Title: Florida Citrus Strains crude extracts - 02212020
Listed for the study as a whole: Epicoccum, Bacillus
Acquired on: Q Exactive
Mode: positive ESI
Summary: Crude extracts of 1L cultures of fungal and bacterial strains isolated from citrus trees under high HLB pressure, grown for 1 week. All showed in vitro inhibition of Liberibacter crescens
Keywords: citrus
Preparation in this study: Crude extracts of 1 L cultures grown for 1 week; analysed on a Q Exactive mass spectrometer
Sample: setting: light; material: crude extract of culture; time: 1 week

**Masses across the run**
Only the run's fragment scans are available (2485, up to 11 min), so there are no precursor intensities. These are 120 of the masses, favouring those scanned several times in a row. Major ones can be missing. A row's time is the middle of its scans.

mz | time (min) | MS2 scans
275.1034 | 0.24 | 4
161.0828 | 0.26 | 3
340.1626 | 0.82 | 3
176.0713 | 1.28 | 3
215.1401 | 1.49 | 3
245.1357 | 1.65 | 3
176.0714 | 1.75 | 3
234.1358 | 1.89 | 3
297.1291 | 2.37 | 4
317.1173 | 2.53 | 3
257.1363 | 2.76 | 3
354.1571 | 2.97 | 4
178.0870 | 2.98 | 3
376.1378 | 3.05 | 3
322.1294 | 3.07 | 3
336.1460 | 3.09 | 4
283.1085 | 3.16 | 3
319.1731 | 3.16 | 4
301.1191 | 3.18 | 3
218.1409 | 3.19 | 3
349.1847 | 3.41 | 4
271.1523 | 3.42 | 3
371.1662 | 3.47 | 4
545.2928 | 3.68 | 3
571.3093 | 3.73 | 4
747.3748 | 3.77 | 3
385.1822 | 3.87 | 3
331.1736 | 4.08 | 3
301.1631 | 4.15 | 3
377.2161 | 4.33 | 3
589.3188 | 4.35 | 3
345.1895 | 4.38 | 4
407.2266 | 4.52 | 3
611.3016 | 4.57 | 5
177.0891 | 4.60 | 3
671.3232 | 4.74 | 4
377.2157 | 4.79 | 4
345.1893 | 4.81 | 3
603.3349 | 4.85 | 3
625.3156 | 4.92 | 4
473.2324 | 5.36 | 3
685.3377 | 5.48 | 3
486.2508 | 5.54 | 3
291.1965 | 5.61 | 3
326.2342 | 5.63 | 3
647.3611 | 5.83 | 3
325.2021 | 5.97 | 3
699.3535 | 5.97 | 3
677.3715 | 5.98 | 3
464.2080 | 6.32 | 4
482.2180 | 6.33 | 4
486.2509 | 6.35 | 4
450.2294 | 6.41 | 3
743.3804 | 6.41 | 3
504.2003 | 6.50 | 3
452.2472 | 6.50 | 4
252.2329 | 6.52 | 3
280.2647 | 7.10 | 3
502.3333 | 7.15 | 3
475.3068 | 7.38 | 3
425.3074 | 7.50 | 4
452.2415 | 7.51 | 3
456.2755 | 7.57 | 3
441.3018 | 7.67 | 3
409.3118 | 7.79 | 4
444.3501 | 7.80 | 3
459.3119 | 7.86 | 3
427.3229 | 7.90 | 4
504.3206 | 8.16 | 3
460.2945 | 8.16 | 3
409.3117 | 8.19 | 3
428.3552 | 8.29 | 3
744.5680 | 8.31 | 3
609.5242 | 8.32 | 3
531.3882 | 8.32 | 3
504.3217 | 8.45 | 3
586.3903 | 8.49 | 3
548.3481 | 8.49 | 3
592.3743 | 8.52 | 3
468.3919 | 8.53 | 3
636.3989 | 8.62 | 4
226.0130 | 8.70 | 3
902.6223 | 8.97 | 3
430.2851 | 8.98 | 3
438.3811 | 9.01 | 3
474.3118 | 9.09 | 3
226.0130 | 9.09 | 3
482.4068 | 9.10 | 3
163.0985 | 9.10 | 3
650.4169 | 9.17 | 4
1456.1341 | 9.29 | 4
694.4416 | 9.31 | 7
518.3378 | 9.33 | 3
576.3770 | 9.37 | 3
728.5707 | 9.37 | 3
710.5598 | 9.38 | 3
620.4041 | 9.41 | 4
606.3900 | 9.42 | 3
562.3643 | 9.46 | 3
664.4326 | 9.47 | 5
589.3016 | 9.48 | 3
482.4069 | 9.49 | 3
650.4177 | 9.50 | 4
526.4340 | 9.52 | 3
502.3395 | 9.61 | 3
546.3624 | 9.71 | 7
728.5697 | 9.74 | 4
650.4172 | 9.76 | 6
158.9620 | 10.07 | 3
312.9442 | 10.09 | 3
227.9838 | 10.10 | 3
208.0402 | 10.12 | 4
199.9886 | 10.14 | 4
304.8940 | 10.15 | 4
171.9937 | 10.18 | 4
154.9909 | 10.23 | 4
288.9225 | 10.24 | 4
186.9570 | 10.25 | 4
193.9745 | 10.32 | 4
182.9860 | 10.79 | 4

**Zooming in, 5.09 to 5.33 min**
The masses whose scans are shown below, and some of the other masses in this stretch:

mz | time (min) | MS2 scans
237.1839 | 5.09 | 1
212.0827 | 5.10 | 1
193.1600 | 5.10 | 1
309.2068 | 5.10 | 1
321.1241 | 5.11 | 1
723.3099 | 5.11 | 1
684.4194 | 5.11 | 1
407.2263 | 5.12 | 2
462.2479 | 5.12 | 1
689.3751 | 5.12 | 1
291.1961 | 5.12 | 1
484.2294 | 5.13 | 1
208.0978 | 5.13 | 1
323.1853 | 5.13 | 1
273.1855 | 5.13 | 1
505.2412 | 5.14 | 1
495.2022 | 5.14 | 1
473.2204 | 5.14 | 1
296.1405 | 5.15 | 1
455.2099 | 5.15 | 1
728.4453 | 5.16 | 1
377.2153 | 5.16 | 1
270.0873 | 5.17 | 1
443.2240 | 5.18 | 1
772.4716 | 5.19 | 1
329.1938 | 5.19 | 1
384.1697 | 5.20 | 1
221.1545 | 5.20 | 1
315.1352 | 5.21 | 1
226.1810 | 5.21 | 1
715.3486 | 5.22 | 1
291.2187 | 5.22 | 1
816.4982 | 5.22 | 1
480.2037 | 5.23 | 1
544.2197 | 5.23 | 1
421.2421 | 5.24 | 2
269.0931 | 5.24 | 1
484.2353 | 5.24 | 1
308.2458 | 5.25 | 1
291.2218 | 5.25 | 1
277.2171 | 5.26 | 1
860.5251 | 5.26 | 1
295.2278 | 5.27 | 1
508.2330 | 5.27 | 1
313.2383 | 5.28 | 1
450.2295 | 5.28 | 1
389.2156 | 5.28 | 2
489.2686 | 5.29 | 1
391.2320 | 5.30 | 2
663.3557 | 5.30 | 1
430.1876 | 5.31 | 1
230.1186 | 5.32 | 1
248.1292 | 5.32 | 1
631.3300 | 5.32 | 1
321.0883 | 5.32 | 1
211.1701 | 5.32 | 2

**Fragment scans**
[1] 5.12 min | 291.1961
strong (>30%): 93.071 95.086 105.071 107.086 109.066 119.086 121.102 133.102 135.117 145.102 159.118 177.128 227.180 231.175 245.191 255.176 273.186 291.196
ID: Composition C18H27O3+; not identified further. (p = 0.99).
Assigned peaks:
  m/z 93.071 C7H9+ (C11H18O3 lost)
  m/z 95.086 C7H11+ (C11H16O3 lost)
  m/z 105.071 C8H9+ (C10H18O3 lost)
  m/z 107.086 C8H11+ (C10H16O3 lost)
  m/z 109.066 C7H9O+ (C11H18O2 lost)
  m/z 119.086 C9H11+ (C9H16O3 lost)
  m/z 121.102 C9H13+ (C9H14O3 lost)
  m/z 133.102 C10H13+ (C8H14O3 lost)
  m/z 135.117 C10H15+ (C8H12O3 lost)
  m/z 145.102 C11H13+ (C7H14O3 lost)
  m/z 159.118 C12H15+ (C6H12O3 lost)
  m/z 177.128 C12H17O+ (C6H10O2 lost)
  m/z 227.180 C17H23+ (CH2O2 + H2O lost)
  m/z 231.175 C16H23O+ (C2H4O2 lost)
  m/z 245.191 C17H25O+ (CH2O2 lost)
  m/z 255.176 C18H23O+ (2 H2O lost)
  m/z 273.186 C18H25O2+ (H2O lost)
  m/z 291.196 C18H27O3+ precursor

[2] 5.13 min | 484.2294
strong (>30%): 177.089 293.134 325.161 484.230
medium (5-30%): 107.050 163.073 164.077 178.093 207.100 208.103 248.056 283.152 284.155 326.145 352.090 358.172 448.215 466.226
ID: Small ions: 107.050 C7H7O+.

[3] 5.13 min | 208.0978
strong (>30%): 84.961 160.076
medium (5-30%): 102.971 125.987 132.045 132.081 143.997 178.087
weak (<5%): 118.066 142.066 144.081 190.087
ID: Likely formula C11H13NO3 ([M+H]+, ion C11H14NO3+). (p = 0.72).
Assigned peaks:
  m/z 118.066 C8H8N+ (C3H6O3 lost)
  m/z 132.045 C8H6NO+ (C3H8O2 lost)
  m/z 132.081 C9H10N+ (C2H4O3 lost)
  m/z 160.076 C10H10NO+ (CH4O2 lost)
  m/z 178.087 C10H12NO2+ (CH2O lost)
  m/z 190.087 C11H12NO2+ (H2O lost)

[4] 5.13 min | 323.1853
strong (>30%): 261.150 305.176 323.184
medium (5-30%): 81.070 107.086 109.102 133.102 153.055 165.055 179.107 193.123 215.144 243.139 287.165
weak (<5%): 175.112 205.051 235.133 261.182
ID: Losses from the precursor: H2O to 305.176. Tentative formulas, best first: C18H27O5+ 0.88. If right, neutral C18H26O5, [M+H]+. Under C18H27O5+: assigned ions: 305.176 C18H25O4+, 287.165 C18H23O3+, 261.150 C16H21O3+, 243.139 C16H19O2+, 235.133 C14H19O3+, 215.144 C15H19O+, 193.123 C12H17O2+, 179.107 C11H15O2+, 175.112 C12H15O+, 165.055 C9H9O3+, 153.055 C8H9O3+, 133.102 C10H13+, 109.102 C8H13+, 107.086 C8H11+, 81.070 C6H9+. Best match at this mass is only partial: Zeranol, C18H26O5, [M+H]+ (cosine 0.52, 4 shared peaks).

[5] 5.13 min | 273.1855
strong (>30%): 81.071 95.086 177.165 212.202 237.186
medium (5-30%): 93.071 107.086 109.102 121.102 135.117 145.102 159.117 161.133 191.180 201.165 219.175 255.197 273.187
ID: Ion formula probably C18H25O2+. (p = 0.81).
Assigned peaks:
  m/z 81.071 C6H9+ (C12H16O2 lost)
  m/z 93.071 C7H9+ (C11H16O2 lost)
  m/z 95.086 C7H11+ (C11H14O2 lost)
  m/z 107.086 C8H11+ (C10H14O2 lost)
  m/z 109.102 C8H13+ (C10H12O2 lost)
  m/z 121.102 C9H13+ (C9H12O2 lost)
  m/z 135.117 C10H15+ (C8H10O2 lost)
  m/z 145.102 C11H13+ (C7H12O2 lost)
  m/z 159.117 C12H15+ (C6H10O2 lost)
  m/z 161.133 C12H17+ (C6H8O2 lost)
  m/z 177.165 C13H21+ (C5H4O2 lost)
  m/z 191.180 C14H23+ (C4H2O2 lost)
  m/z 201.165 C15H21+ (C3H4O2 lost)
  m/z 219.175 C15H23O+ (C3H2O lost)
  m/z 273.187 C18H25O2+ precursor

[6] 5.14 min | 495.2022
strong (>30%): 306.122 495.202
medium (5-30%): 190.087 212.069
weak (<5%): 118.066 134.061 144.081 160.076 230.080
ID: Ion formula probably C27H28N4NaO4+. (p = 0.67).
Assigned peaks:
  m/z 134.061 C8H8NO+
  m/z 144.081 C10H10N+
  m/z 160.076 C10H10NO+
  m/z 190.087 C11H12NO2+
  m/z 212.069 C11H11NNaO2+
  m/z 230.080 C11H13NNaO3+
  m/z 306.122 C16H17N3NaO2+ (C11H11NO2 lost)
  m/z 495.202 C27H28N4NaO4+ precursor

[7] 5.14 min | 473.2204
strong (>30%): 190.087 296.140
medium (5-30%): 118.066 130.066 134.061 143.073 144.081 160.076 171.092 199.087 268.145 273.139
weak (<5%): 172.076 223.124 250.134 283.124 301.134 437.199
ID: Likely formula C27H28N4O4 ([M+H]+, ion C27H29N4O4+). (p = 0.85).
Assigned peaks:
  m/z 118.066 C8H8N+
  m/z 130.066 C9H8N+
  m/z 134.061 C8H8NO+
  m/z 144.081 C10H10N+
  m/z 160.076 C10H10NO+
  m/z 171.092 C11H11N2+
  m/z 190.087 C11H12NO2+
  m/z 199.087 C12H11N2O+
  m/z 268.145 C16H18N3O+
  m/z 273.139 C19H17N2+
  m/z 296.140 C17H18N3O2+ (C10H11NO2 lost)

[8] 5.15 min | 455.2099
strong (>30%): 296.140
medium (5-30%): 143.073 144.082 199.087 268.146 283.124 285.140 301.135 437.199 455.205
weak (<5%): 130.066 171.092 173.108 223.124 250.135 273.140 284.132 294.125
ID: Elutes with scan 7, and together they fit one molecule, C27H28N4O4, as [M+H]+ there and [M+H-H2O]+ here. That would make the ion C27H27N4O3+.
Assigned peaks:
  m/z 144.082 C10H10N+
  m/z 199.087 C12H11N2O+
  m/z 250.135 C16H16N3+
  m/z 268.146 C16H18N3O+ (C11H9NO2 lost)
  m/z 273.140 C19H17N2+ (C8H10N2O3 lost)
  m/z 283.124 C20H15N2+ (C7H12N2O3 lost)
  m/z 285.140 C20H17N2+ (C7H10N2O3 lost)
  m/z 296.140 C17H18N3O2+ (C10H9NO lost)
  m/z 301.135 C20H17N2O+ (C7H10N2O2 lost)
  m/z 437.199 C27H25N4O2+ (H2O lost)
  m/z 455.205 C27H27N4O3+ precursor

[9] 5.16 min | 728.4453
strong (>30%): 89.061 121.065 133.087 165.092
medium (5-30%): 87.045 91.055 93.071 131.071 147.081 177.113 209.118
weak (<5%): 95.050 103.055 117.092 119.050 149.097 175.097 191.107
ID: Tentatively OCCOCCOCCOCCOCCOCCOCCOCCOCCOCCOCCOCCOCCOCCOc1ccccc1 (C34H62O15, [M+NH4]+). (p = 0.64).
Structure candidates for C34H62O15 [M+NH4]+, most likely first:
  OCCOCCOCCOCCOCCOCCOCCOCCOCCOCCOCCOCCOCCOCCOc1ccccc1 64%
  not listed 36%
Assigned peaks:
  m/z 87.045 C4H7O2+
  m/z 89.061 C4H9O2+
  m/z 91.055 C7H7+
  m/z 93.071 C7H9+
  m/z 95.050 C6H7O+
  m/z 121.065 C8H9O+
  m/z 131.071 C6H11O3+
  m/z 133.087 C6H13O3+
  m/z 147.081 C10H11O+
  m/z 165.092 C10H13O2+
  m/z 177.113 C8H17O4+
  m/z 209.118 C12H17O3+

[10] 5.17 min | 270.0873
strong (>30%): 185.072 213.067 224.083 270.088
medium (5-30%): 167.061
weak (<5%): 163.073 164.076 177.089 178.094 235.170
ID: Likely formula C14H11N3O3 ([M+H]+, ion C14H12N3O3+). (p = 1.00).
Structure candidates for C14H11N3O3 [M+H]+, most likely first:
  O=C(O)CNC(=O)c1nccc2c1[nH]c1ccccc12 (in silico) 13%
  O=C(O)CNC(=O)c1cc2c(cn1)[nH]c1ccccc12 (in silico) 7%
  not listed 80%
Assigned peaks:
  m/z 167.061 C11H7N2+ (C3H5NO3 lost)
  m/z 185.072 C11H9N2O+ (C3H3NO2 lost)
  m/z 213.067 C12H9N2O2+ (C2H3NO lost)
  m/z 224.083 C13H10N3O+ (CH2O2 lost)
  m/z 270.088 C14H12N3O3+ precursor

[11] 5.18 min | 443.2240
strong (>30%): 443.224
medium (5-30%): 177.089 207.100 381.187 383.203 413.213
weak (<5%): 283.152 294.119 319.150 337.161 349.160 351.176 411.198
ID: Tentatively COCOCN(COC)c1nc(N(COC)COC)nc(N(COC)COC)n1 or a related isomer (C16H32N6O7, [M+Na]+). (p = 0.51).
Structure candidates for C16H32N6O7 [M+Na]+, most likely first:
  COCOCN(COC)c1nc(N(COC)COC)nc(N(COC)COC)n1 27%
  COCN(COC)c1nc(N(COC)COC)nc(N(COC)COCCO)n1 (in silico) 12%
  not listed 61%
Assigned peaks:
  m/z 294.119 C10H17N5NaO4+ (C6H15NO3 lost)
  m/z 337.161 C12H22N6NaO4+ (C4H10O3 lost)
  m/z 351.176 C13H24N6NaO4+ (C3H8O3 lost)
  m/z 381.187 C14H26N6NaO5+ (C2H6O2 lost)
  m/z 383.203 C14H28N6NaO5+ (C2H4O2 lost)
  m/z 413.213 C15H30N6NaO6+ (CH2O lost)
  m/z 443.224 C16H32N6NaO7+ precursor

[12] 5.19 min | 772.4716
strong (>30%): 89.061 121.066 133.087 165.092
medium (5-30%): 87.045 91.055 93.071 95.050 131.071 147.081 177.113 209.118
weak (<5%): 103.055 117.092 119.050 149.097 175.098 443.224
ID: [M+NH4]+ of C36H66O16, probably OCCOCCOCCOCCOCCOCCOCCOCCOCCOCCOCCOCCOCCOCCOCCOc1ccccc1. (p = 0.72). Class: Phenol ethers.
Structure candidates for C36H66O16 [M+NH4]+, most likely first:
  OCCOCCOCCOCCOCCOCCOCCOCCOCCOCCOCCOCCOCCOCCOCCOc1ccccc1 72%
  not listed 28%
Assigned peaks:
  m/z 87.045 C4H7O2+
  m/z 89.061 C4H9O2+
  m/z 91.055 C7H7+
  m/z 93.071 C7H9+
  m/z 95.050 C6H7O+
  m/z 121.066 C8H9O+
  m/z 131.071 C6H11O3+
  m/z 133.087 C6H13O3+
  m/z 147.081 C10H11O+
  m/z 165.092 C10H13O2+
  m/z 177.113 C8H17O4+
  m/z 209.118 C12H17O3+

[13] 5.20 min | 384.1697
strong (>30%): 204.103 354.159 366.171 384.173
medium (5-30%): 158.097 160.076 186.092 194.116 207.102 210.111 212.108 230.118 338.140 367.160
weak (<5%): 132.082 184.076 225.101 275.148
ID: Losses from the precursor: CH2O to 354.159. Small ions: 158.097 C11H12N+.

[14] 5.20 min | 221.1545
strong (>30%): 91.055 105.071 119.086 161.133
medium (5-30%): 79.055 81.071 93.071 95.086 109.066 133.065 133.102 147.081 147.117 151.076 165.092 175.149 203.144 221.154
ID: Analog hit: Dihydrojasmonic Acid | CCCCCC1C(=O)CCC1CC(=O)O | [M+H-H2O]+ | delta +26.0157 | +C2H2. That gives C14H21O2+. Most simply C2H2 more (two carbons and a double bond), position undetermined.
Assigned peaks:
  m/z 79.055 C6H7+ (C8H14O2 lost)
  m/z 81.071 C6H9+ (C8H12O2 lost)
  m/z 91.055 C7H7+ (C7H14O2 lost)
  m/z 93.071 C7H9+ (C7H12O2 lost)
  m/z 95.086 C7H11+ (C7H10O2 lost)
  m/z 105.071 C8H9+ (C6H12O2 lost)
  m/z 109.066 C7H9O+ (C7H12O lost)
  m/z 119.086 C9H11+ (C5H10O2 lost)
  m/z 133.065 C9H9O+ (C5H12O lost)
  m/z 133.102 C10H13+ (C4H8O2 lost)
  m/z 147.081 C10H11O+ (C4H10O lost)
  m/z 147.117 C11H15+ (C3H6O2 lost)
  m/z 151.076 C9H11O2+ (C5H10 lost)
  m/z 161.133 C12H17+ (C2H4O2 lost)
  m/z 165.092 C10H13O2+ (C4H8 lost)
  m/z 175.149 C13H19+ (CH2O2 lost)
  m/z 203.144 C14H19O+ (H2O lost)
  m/z 221.154 C14H21O2+ precursor

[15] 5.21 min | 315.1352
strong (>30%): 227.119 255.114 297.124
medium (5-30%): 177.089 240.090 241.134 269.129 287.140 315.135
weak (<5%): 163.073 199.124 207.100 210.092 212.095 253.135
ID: Tentatively C=CC1=C(C)C(=O)NC1=Cc1[nH]c(C=O)c(CCC(=O)O)c1C or a related isomer (C17H18N2O4, [M+H]+). (p = 0.51). Class: Tetrapyrroles and derivatives.
Structure candidates for C17H18N2O4 [M+H]+, most likely first:
  C=CC1=C(C)C(=O)NC1=Cc1[nH]c(C=O)c(CCC(=O)O)c1C 41%
  C=CC1=C(C)C(=Cc2[nH]c(C=O)c(CCC(=O)O)c2C)NC1=O 23%
  not listed 36%
Assigned peaks:
  m/z 177.089 C6H13N2O4+ (C11H6 lost)
  m/z 227.119 C14H15N2O+ (C3H4O3 lost)
  m/z 240.090 C14H12N2O2+•
  m/z 241.134 C15H17N2O+ (C2H2O3 lost)
  m/z 255.114 C15H15N2O2+ (C2H4O2 lost)
  m/z 269.129 C16H17N2O2+ (CH2O2 lost)
  m/z 287.140 C16H19N2O3+ (CO lost)
  m/z 297.124 C17H17N2O3+ (H2O lost)
  m/z 315.135 C17H19N2O4+ precursor

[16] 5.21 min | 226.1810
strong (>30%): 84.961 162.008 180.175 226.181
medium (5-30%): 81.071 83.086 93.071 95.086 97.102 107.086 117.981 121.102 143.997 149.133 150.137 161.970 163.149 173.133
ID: Ion formula probably C13H24NO2+. (p = 0.80).
Assigned peaks:
  m/z 81.071 C6H9+ (C7H15NO2 lost)
  m/z 83.086 C6H11+ (C7H13NO2 lost)
  m/z 93.071 C7H9+ (C6H15NO2 lost)
  m/z 95.086 C7H11+ (C6H13NO2 lost)
  m/z 97.102 C7H13+ (C6H11NO2 lost)
  m/z 107.086 C8H11+ (C5H13NO2 lost)
  m/z 121.102 C9H13+ (C4H11NO2 lost)
  m/z 149.133 C11H17+ (C2H7NO2 lost)
  m/z 163.149 C12H19+ (CH5NO2 lost)
  m/z 173.133 C13H17+ (2 H2O + NH3 lost)
  m/z 180.175 C12H22N+ (CH2O2 lost)
  m/z 226.181 C13H24NO2+ precursor

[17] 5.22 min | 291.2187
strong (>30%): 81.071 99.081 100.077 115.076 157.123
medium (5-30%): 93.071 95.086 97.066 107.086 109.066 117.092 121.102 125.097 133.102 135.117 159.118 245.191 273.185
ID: Small ions: 157.123 C9H17O2+, 117.092 C6H13O2+, 115.076 C6H11O2+, 100.077 C5H10NO+, 99.081 C6H11O+, 81.071 C6H9+.

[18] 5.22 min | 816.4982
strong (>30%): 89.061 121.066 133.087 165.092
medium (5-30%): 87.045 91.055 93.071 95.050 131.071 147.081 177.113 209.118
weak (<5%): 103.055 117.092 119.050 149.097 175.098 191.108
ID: Likely formula C38H70O17 ([M+NH4]+, ion C38H74NO17+). (p = 0.76).
Structure candidates for C38H70O17 [M+NH4]+, most likely first:
  OCCOCCOCCOCCOCCOCCOCCOCCOCCOCCOCCOCCOCCOCCOCCOCCOc1ccccc1 (in silico) 21%
  not listed 79%
Assigned peaks:
  m/z 87.045 C4H7O2+
  m/z 89.061 C4H9O2+
  m/z 91.055 C7H7+
  m/z 93.071 C7H9+
  m/z 95.050 C6H7O+
  m/z 121.066 C8H9O+
  m/z 131.071 C6H11O3+
  m/z 133.087 C6H13O3+
  m/z 147.081 C10H11O+
  m/z 165.092 C10H13O2+
  m/z 177.113 C8H17O4+
  m/z 209.118 C12H17O3+

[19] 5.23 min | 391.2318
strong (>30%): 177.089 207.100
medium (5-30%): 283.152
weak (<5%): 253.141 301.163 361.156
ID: Level 2: Hexa(methoxymethyl)melamine | C15H30N6O6 | [M+H]+ | COCN(COC)c1nc(N(COC)COC)nc(N(COC)COC)n1.
Assigned peaks:
  m/z 177.089 C7H9N6+
  m/z 253.141 C9H21N2O6+ (C6H10N4 lost)
  m/z 301.163 C11H21N6O4+ (C4H10O2 lost)

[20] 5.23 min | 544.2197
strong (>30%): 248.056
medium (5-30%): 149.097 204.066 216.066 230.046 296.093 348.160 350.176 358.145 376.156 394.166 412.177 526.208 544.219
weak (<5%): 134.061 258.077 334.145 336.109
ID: Composition C28H34NO10+; not identified further. (p = 0.98).
Assigned peaks:
  m/z 149.097 C10H13O+
  m/z 204.066 C11H10NO3+
  m/z 216.066 C12H10NO3+
  m/z 230.046 C12H8NO4+
  m/z 248.056 C12H10NO5+
  m/z 296.093 C17H14NO4+
  m/z 348.160 C22H22NO3+ (C6H12O7 lost)
  m/z 350.176 C22H24NO3+ (C6H10O7 lost)
  m/z 376.156 C23H22NO4+ (C5H12O6 lost)
  m/z 394.166 C23H24NO5+ (C5H10O5 lost)
  m/z 412.177 C23H26NO6+ (C5H8O4 lost)
  m/z 526.208 C28H32NO9+ (H2O lost)
  m/z 544.219 C28H34NO10+ precursor

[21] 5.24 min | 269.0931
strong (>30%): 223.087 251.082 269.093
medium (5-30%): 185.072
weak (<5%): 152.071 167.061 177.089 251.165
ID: Tentatively 4-oxo-4-(9H-pyrido[3,4-b]indol-1-yl)butanoic acid, O=C(O)CCC(=O)c1nccc2c1[nH]c1ccccc12 (C15H12N2O3, [M+H]+). (p = 0.54).
Structure candidates for C15H12N2O3 [M+H]+, most likely first:
  4-oxo-4-(9H-pyrido[3,4-b]indol-1-yl)butanoic acid, O=C(O)CCC(=O)c1nccc2c1[nH]c1ccccc12 54%
  not listed 46%
Assigned peaks:
  m/z 185.072 C11H9N2O+ (C4H4O2 lost)
  m/z 223.087 C14H11N2O+ (CH2O2 lost)
  m/z 251.082 C15H11N2O2+ (H2O lost)
  m/z 269.093 C15H13N2O3+ precursor

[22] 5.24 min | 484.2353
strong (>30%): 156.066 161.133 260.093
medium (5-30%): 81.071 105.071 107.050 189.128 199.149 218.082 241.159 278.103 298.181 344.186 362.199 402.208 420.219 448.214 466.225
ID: Likely formula C27H33NO7 ([M+H]+, ion C27H34NO7+). (p = 0.88).
Assigned peaks:
  m/z 81.071 C6H9+
  m/z 105.071 C8H9+
  m/z 107.050 C7H7O+
  m/z 156.066 C7H10NO3+
  m/z 161.133 C12H17+
  m/z 189.128 C13H17O+
  m/z 199.149 C15H19+
  m/z 218.082 C12H12NO3+
  m/z 241.159 C17H21O+
  m/z 260.093 C14H14NO4+
  m/z 278.103 C14H16NO5+
  m/z 298.181 C19H24NO2+ (C8H10O5 lost)
  m/z 344.186 C20H26NO4+ (C7H8O3 lost)
  m/z 362.199 C20H28NO5+ (C7H6O2 lost)
  m/z 402.208 C26H28NO3+
  m/z 420.219 C26H30NO4+ (CH2O2 + H2O lost)
  m/z 448.214 C27H30NO5+ (2 H2O lost)
  m/z 466.225 C27H32NO6+ (H2O lost)

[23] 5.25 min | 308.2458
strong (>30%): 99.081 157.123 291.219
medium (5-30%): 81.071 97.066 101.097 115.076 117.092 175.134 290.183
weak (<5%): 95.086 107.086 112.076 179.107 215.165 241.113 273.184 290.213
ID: Likely formula C15H30O5 ([M+NH4]+, ion C15H34NO5+). (p = 0.89).
Assigned peaks:
  m/z 81.071 C6H9+
  m/z 97.066 C6H9O+
  m/z 99.081 C6H11O+
  m/z 101.097 C6H13O+
  m/z 115.076 C6H11O2+
  m/z 117.092 C6H13O2+ (C9H21NO3 lost)
  m/z 157.123 C9H17O2+
  m/z 175.134 C9H19O3+ (C6H15NO2 lost)
  m/z 215.165 C12H23O3+
  m/z 291.219 C15H31O5+ (NH3 lost)

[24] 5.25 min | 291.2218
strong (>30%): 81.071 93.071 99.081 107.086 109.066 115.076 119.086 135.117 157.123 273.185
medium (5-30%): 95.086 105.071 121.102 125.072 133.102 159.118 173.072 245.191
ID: Small ions: 99.081 C6H11O+, 81.071 C6H9+.

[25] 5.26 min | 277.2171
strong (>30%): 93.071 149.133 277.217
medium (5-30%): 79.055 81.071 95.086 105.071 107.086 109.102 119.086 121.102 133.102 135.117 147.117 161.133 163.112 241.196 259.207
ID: Composition C18H29O2+; not identified further. (p = 1.00).
Assigned peaks:
  m/z 79.055 C6H7+ (C12H22O2 lost)
  m/z 81.071 C6H9+ (C12H20O2 lost)
  m/z 93.071 C7H9+ (C11H20O2 lost)
  m/z 95.086 C7H11+ (C11H18O2 lost)
  m/z 105.071 C8H9+ (C10H20O2 lost)
  m/z 107.086 C8H11+ (C10H18O2 lost)
  m/z 109.102 C8H13+ (C10H16O2 lost)
  m/z 119.086 C9H11+ (C9H18O2 lost)
  m/z 121.102 C9H13+ (C9H16O2 lost)
  m/z 133.102 C10H13+ (C8H16O2 lost)
  m/z 135.117 C10H15+ (C8H14O2 lost)
  m/z 147.117 C11H15+ (C7H14O2 lost)
  m/z 149.133 C11H17+ (C7H12O2 lost)
  m/z 161.133 C12H17+ (C6H12O2 lost)
  m/z 163.112 C11H15O+ (C7H14O lost)
  m/z 241.196 C18H25+ (2 H2O lost)
  m/z 259.207 C18H27O+ (H2O lost)
  m/z 277.217 C18H29O2+ precursor

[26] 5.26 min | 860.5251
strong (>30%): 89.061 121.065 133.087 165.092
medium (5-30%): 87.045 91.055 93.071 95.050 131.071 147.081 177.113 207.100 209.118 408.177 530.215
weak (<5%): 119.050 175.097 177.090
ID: Small ions: 133.087 C6H13O3+, 131.071 C6H11O3+, 121.065 C8H9O+, 95.050 C6H7O+, 93.071 C7H9+, 91.055 C7H7+, 89.061 C4H9O2+, 87.045 C4H7O2+. Often a marker: 133.087 (polyethylene glycol unit), 89.061 (polyethylene glycol unit); isomers are possible.

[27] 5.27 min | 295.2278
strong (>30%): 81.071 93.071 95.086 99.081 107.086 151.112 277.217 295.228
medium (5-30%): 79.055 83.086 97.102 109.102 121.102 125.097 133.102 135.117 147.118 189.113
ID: Composition C18H31O3+; not identified further. (p = 1.00).
Assigned peaks:
  m/z 79.055 C6H7+
  m/z 81.071 C6H9+
  m/z 83.086 C6H11+
  m/z 93.071 C7H9+
  m/z 95.086 C7H11+
  m/z 97.102 C7H13+ (C11H18O3 lost)
  m/z 99.081 C6H11O+ (C12H20O2 lost)
  m/z 107.086 C8H11+ (C10H20O3 lost)
  m/z 109.102 C8H13+ (C10H18O3 lost)
  m/z 121.102 C9H13+ (C9H18O3 lost)
  m/z 125.097 C8H13O+ (C10H18O2 lost)
  m/z 133.102 C10H13+ (C8H18O3 lost)
  m/z 135.117 C10H15+ (C8H16O3 lost)
  m/z 147.118 C11H15+ (C7H16O3 lost)
  m/z 151.112 C10H15O+ (C8H16O2 lost)
  m/z 277.217 C18H29O2+ (H2O lost)
  m/z 295.228 C18H31O3+ precursor

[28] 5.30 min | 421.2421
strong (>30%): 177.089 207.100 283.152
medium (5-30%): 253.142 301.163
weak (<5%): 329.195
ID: Appears at about the same time as scan 11, and the two masses fit one molecule, C16H32N6O7, as [M+Na]+ there and [M+H]+ here. [M+H]+ of C16H32N6O7, probably COCOCN(COC)c1nc(N(COC)COC)nc(N(COC)COC)n1. (p = 0.76). Class: Organonitrogen compounds.
Structure candidates for C16H32N6O7 [M+H]+, most likely first:
  COCOCN(COC)c1nc(N(COC)COC)nc(N(COC)COC)n1 76%
  not listed 24%
Assigned peaks:
  m/z 177.089 C7H9N6+
  m/z 207.100 C8H11N6O+
  m/z 253.142 C9H21N2O6+ (C7H12N4O lost)
  m/z 283.152 C10H23N2O7+ (C6H10N4 lost)
  m/z 301.163 C11H21N6O4+ (C5H12O3 lost)

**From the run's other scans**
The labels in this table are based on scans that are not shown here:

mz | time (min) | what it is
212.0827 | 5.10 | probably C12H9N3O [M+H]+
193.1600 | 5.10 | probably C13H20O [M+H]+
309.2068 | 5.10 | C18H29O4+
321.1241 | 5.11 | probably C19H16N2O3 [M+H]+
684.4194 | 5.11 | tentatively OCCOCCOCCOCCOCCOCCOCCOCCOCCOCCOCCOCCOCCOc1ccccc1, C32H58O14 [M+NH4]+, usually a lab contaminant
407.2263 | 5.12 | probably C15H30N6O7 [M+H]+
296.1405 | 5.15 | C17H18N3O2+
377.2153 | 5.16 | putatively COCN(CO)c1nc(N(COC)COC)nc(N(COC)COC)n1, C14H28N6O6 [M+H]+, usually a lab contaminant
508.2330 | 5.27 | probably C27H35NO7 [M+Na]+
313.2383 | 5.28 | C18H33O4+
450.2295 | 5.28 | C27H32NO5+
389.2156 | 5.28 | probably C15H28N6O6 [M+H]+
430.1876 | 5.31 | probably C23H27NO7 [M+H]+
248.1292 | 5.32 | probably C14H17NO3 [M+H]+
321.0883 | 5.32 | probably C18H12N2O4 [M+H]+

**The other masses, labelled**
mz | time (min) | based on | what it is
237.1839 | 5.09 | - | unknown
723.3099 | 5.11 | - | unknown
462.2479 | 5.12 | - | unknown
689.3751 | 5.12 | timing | probably [M+Na]+ of the molecule that gives 684.4194 (C32H58O14), usually a lab contaminant
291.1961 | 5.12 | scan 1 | C18H27O3+
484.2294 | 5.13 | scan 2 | unknown
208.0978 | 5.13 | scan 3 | probably C11H13NO3 [M+H]+
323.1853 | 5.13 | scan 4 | unknown
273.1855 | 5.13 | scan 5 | tentatively C18H25O2+
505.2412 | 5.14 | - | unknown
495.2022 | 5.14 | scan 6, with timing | probably [M+Na]+ of the molecule that gives 473.2204 (C27H28N4O4)
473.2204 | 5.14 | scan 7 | probably C27H28N4O4 [M+H]+
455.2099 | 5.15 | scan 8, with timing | probably [M+H-H2O]+ of the molecule that gives 473.2204 (C27H28N4O4)
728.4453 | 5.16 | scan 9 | tentatively OCCOCCOCCOCCOCCOCCOCCOCCOCCOCCOCCOCCOCCOCCOc1ccccc1, C34H62O15 [M+NH4]+, usually a lab contaminant
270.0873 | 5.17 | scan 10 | probably C14H11N3O3 [M+H]+
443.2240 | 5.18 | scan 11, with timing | probably [M+Na]+ of the molecule that gives 421.2421 (likely COCOCN(COC)c1nc(N(COC)COC)nc(N(COC)COC)n1), usually a lab contaminant
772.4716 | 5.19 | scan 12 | likely OCCOCCOCCOCCOCCOCCOCCOCCOCCOCCOCCOCCOCCOCCOCCOc1ccccc1, C36H66O16 [M+NH4]+, usually a lab contaminant
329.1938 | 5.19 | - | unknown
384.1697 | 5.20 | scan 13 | unknown
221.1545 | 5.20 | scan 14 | C14H21O2+
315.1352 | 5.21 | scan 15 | tentatively C=CC1=C(C)C(=O)NC1=Cc1[nH]c(C=O)c(CCC(=O)O)c1C or an isomer, C17H18N2O4 [M+H]+
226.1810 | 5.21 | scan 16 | tentatively C13H24NO2+
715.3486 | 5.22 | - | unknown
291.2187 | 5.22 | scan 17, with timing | probably [M+H]+ of the molecule that gives 308.2458 (C15H30O5)
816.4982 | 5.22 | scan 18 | probably C38H70O17 [M+NH4]+, in a PEG-type series, so probably a contaminant
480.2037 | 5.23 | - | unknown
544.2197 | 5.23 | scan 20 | C28H34NO10+
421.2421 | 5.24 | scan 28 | likely COCOCN(COC)c1nc(N(COC)COC)nc(N(COC)COC)n1, C16H32N6O7 [M+H]+, usually a lab contaminant
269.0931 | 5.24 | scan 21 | tentatively 4-oxo-4-(9H-pyrido[3,4-b]indol-1-yl)butanoic acid, C15H12N2O3 [M+H]+
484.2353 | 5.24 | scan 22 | probably C27H33NO7 [M+H]+
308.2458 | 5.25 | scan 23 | probably C15H30O5 [M+NH4]+
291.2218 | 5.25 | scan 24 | unknown
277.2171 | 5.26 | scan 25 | C18H29O2+
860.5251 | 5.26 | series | probably an ethoxylated polymer, one of a series with steps of C2H4O
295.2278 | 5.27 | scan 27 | C18H31O3+
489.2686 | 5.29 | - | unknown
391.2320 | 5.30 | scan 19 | putatively Hexa(methoxymethyl)melamine, C15H30N6O6 [M+H]+, usually a lab contaminant
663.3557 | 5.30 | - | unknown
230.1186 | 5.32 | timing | probably [M+H-H2O]+ of the molecule that gives 248.1292 (C14H17NO3)
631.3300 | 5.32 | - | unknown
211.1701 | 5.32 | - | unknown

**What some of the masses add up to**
- At 5.11 min, 2 masses probably come from one molecule, tentatively OCCOCCOCCOCCOCCOCCOCCOCCOCCOCCOCCOCCOCCOc1ccccc1 (C32H58O14), usually a lab contaminant: 684.4194 [M+NH4]+ and 689.3751 [M+Na]+.
- At 5.14 min, 3 masses probably come from one molecule, C27H28N4O4: 473.2204 [M+H]+, 495.2022 [M+Na]+ and 455.2099 [M+H-H2O]+.
- At 5.24 min, 2 masses probably come from one molecule, likely COCOCN(COC)c1nc(N(COC)COC)nc(N(COC)COC)n1 (C16H32N6O7), usually a lab contaminant: 421.2421 [M+H]+ and 443.2240 [M+Na]+.
- At 5.25 min, 2 masses probably come from one molecule, C15H30O5: 308.2458 [M+NH4]+ and 291.2187 [M+H]+.
- At 5.32 min, 2 masses probably come from one molecule, C14H17NO3: 248.1292 [M+H]+ and 230.1186 [M+H-H2O]+.